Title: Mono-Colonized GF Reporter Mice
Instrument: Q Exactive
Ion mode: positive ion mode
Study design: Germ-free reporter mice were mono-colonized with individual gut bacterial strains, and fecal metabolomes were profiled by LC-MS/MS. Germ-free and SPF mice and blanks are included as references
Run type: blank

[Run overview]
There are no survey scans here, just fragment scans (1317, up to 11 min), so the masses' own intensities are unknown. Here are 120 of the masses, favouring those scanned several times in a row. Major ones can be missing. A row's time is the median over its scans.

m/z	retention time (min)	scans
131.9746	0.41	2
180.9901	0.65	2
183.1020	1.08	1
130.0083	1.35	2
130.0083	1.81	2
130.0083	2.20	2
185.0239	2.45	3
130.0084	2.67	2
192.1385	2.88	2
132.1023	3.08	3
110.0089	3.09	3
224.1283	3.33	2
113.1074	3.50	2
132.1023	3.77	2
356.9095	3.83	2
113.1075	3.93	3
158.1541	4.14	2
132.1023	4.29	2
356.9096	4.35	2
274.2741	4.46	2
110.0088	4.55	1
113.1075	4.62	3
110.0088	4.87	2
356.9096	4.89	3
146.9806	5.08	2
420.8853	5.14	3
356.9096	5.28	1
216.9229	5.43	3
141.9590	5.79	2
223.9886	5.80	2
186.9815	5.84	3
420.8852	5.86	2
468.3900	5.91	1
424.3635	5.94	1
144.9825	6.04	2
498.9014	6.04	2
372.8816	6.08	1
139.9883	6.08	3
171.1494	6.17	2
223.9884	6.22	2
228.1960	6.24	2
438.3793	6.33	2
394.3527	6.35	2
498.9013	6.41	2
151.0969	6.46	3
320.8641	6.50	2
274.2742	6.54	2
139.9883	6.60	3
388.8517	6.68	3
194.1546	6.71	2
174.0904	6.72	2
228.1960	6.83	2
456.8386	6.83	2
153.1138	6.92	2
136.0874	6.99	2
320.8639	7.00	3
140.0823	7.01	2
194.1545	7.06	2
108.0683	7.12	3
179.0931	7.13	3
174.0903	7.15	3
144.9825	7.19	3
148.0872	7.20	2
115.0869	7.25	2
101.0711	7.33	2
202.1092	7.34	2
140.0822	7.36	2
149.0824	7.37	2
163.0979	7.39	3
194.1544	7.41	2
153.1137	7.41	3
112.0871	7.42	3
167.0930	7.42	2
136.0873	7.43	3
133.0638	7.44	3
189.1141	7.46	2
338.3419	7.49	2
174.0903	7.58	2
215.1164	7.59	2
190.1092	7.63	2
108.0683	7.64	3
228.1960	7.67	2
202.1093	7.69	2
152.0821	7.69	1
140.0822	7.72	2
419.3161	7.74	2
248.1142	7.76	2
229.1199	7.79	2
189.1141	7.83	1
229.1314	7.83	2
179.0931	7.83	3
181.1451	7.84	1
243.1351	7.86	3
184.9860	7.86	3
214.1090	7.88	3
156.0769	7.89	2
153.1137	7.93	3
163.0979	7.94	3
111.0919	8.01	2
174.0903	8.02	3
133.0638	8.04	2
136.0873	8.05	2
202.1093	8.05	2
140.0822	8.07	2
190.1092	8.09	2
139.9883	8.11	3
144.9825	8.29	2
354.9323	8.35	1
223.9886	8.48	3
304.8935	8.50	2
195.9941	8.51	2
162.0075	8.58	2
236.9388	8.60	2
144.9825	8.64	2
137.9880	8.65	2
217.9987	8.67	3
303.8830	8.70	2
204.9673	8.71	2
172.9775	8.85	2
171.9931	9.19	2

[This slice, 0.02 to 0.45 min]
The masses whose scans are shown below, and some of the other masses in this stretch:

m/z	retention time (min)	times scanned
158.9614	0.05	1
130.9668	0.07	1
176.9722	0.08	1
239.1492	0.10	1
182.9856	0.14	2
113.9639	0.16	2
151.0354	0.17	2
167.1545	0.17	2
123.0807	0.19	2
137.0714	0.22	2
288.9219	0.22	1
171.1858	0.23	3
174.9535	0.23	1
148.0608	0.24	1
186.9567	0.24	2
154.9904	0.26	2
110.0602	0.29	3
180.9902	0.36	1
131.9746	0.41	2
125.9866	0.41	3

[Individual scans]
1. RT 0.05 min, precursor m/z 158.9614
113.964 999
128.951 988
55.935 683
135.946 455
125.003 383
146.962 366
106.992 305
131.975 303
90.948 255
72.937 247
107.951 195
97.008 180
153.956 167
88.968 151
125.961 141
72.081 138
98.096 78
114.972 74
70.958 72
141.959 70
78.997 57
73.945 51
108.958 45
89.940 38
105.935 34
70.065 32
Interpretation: Likely salt cluster ion. Confidence 0.80.

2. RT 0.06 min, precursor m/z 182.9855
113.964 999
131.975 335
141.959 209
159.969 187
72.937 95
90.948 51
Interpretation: Likely inorganic or metal-containing ion. Confidence 0.80.

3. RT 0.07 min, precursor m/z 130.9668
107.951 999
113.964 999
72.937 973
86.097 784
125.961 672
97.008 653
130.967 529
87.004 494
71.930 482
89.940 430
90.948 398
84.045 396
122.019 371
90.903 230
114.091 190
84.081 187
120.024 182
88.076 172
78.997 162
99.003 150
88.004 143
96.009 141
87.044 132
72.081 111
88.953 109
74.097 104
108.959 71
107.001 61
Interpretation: Probably not a sample metabolite as such: iron adduct ion, FeC2H5NO2+. Confidence 0.97.

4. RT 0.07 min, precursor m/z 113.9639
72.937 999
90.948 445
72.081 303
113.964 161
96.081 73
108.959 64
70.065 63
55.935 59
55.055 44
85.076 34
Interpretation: Probably not a sample metabolite as such: iron adduct ion, FeC2H4NO+. A better scan would help confirm this. Confidence 0.95.

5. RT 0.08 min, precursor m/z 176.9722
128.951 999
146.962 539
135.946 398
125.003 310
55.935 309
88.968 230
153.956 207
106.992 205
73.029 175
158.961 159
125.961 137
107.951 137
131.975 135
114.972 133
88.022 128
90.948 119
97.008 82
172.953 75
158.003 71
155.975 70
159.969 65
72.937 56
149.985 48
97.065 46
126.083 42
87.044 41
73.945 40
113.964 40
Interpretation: Likely inorganic or metal-containing ion. Confidence 0.80.

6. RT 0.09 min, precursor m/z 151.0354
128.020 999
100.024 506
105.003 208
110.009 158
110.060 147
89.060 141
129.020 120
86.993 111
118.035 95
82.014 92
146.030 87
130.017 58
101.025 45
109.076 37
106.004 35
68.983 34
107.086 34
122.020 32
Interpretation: Probably not a sample metabolite as such: magnesium adduct ion, MgC5H7N2O2+. Confidence 0.79.

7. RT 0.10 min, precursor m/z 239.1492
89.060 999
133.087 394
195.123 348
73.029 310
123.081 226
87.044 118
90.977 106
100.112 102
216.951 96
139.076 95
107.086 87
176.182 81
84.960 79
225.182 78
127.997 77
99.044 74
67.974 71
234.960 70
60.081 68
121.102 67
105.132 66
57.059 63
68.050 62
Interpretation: [M+H]+ of C10H22O6; best candidate, uncertain: pentaethylene glycol, OCCOCCOCCOCCOCCO. Confidence 0.58. Class: Organooxygen compounds.
Peak assignments: 73.029 = C3H5O2+ | 87.044 = C4H7O2+ | 89.060 = C4H9O2+ | 99.044 = C5H7O2+ | 107.086 = C8H11+ | 121.102 = C9H13+ | 123.081 = C8H11O+ | 133.087 = C6H13O3+ | 139.076 = C8H11O2+ | 195.123 = C8H19O5+ (C2H4O lost)
Possible structures for C10H22O6 [M+H]+ (probability): 58% pentaethylene glycol, OCCOCCOCCOCCOCCO | 42% other

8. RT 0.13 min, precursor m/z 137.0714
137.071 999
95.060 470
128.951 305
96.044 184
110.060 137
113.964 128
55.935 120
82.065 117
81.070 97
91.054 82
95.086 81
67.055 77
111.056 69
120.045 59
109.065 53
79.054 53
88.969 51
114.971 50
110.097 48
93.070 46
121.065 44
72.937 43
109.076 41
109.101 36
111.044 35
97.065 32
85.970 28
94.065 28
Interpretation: Ion formula probably C7H9N2O+. A better scan would help confirm this. Confidence 0.89.
Peak assignments: 67.055 = C5H7+ (C2H2N2O lost) | 79.054 = C6H7+ (CH2N2O lost) | 81.070 = C6H9+ (CN2O lost) | 82.065 = C5H8N+ (C2HNO lost) | 94.065 = C6H8N+ (HNCO lost) | 95.060 = C5H7N2+ (C2H2O lost) | 96.044 = C5H6NO+ (C2H3N lost) | 109.076 = C6H9N2+ (CO lost) | 110.060 = C6H8NO+ (HCN lost) | 111.056 = C5H7N2O+ (C2H2 lost) | 120.045 = C7H6NO+ (NH3 lost) | 137.071 = precursor

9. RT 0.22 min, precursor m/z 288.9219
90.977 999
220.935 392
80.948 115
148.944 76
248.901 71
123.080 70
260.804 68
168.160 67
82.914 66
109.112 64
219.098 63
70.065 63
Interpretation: Likely inorganic or metal-containing ion. Confidence 0.80.

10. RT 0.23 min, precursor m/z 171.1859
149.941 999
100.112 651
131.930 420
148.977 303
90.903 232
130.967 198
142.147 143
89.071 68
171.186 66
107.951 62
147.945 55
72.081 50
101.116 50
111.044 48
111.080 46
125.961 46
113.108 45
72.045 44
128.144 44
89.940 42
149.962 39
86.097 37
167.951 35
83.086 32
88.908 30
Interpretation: Likely formula C10H22N2 ([M+H]+, ion C10H23N2+). Much of the strong signal is not assigned to this ion.

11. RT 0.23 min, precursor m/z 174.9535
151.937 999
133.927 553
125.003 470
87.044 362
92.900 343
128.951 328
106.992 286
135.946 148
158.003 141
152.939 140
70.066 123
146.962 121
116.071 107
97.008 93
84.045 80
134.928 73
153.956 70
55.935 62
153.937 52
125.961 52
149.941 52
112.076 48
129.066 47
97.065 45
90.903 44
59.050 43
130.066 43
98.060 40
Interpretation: Unknown.

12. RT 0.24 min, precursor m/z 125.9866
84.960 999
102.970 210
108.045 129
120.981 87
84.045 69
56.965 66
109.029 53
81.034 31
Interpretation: Probably not a sample metabolite as such: calcium adduct ion, CaC3H4NO2+. Confidence 0.65.

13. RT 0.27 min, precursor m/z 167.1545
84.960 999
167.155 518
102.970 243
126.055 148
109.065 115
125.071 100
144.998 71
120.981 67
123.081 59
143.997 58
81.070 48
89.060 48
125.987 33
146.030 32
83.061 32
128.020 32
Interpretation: Ion formula probably C10H19N2+. This spectrum alone may not be enough to confirm it. Much of the strong signal is not assigned to this ion.

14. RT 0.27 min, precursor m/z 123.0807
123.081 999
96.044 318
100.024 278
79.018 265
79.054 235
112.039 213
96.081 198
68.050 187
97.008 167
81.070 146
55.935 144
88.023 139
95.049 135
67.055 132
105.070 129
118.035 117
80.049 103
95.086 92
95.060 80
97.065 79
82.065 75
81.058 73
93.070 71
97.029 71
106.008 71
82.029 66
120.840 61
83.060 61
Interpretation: Likely formula C8H10O ([M+H]+, ion C8H11O+).

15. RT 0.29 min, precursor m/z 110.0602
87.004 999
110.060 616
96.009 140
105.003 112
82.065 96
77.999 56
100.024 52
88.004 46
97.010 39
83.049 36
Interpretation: Ion formula probably C6H8NO+. A better scan would help confirm this. Much of the strong signal is not assigned to this ion.

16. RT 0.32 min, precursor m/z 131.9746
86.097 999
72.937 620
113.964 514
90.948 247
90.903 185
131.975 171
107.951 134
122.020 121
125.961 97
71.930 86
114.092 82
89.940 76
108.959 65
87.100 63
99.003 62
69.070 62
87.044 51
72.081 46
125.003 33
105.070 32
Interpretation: Probably not a sample metabolite as such: iron adduct ion, FeC2H6NO2+. Confidence 0.97.

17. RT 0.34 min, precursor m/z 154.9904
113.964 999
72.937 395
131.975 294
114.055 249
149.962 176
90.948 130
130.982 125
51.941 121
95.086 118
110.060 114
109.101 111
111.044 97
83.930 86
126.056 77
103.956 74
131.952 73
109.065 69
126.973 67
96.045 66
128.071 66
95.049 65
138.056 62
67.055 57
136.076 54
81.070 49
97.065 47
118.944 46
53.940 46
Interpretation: Probably not a sample metabolite as such: iron adduct ion, FeC4H7N2O+. Confidence 0.97.

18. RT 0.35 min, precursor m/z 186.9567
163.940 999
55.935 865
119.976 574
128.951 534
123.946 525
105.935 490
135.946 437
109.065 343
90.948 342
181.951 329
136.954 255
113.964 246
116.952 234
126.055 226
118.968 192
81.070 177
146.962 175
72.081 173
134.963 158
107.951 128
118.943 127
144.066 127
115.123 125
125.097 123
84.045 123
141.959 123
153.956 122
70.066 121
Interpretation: Likely inorganic or metal-containing ion. Confidence 0.80.

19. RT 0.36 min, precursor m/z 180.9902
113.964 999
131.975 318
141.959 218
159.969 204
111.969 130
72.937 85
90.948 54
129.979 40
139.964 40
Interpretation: Likely inorganic or metal-containing ion. Confidence 0.80.

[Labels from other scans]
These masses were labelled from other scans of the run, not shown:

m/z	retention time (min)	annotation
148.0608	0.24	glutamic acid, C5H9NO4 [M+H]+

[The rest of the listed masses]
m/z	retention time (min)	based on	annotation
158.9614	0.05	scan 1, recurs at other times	probably a salt cluster ion (perhaps background, or a peak's tail)
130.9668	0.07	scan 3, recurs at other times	probably an iron adduct ion (perhaps background, or a peak's tail)
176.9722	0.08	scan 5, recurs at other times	probably an inorganic or metal-containing ion (perhaps background, or a peak's tail)
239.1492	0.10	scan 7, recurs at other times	tentatively pentaethylene glycol, C10H22O6 [M+H]+, usually a lab contaminant (perhaps background, or a peak's tail)
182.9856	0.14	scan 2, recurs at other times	probably an inorganic or metal-containing ion (perhaps background, or a peak's tail)
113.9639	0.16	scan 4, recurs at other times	probably an iron adduct ion (perhaps background, or a peak's tail)
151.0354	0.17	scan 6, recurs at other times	probably a magnesium adduct ion (perhaps background, or a peak's tail)
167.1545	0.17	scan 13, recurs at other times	tentatively C10H19N2+ (the spectrum may be mixed) (perhaps background, or a peak's tail)
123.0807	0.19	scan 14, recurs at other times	probably C8H10O [M+H]+ (perhaps background, or a peak's tail)
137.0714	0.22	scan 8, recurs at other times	tentatively C7H9N2O+ (perhaps background, or a peak's tail)
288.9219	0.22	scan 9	probably an inorganic or metal-containing ion
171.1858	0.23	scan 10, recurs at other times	probably C10H22N2 [M+H]+ (the spectrum may be mixed) (perhaps background, or a peak's tail)
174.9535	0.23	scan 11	unassigned
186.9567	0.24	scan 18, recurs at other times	probably an inorganic or metal-containing ion (perhaps background, or a peak's tail)
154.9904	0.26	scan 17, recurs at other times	probably an iron adduct ion (perhaps background, or a peak's tail)
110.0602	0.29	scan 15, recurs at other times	tentatively C6H8NO+ (the spectrum may be mixed) (perhaps background, or a peak's tail)
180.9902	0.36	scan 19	probably an inorganic or metal-containing ion
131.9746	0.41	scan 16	probably an iron adduct ion
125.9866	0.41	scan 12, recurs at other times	probably a calcium adduct ion (perhaps background, or a peak's tail)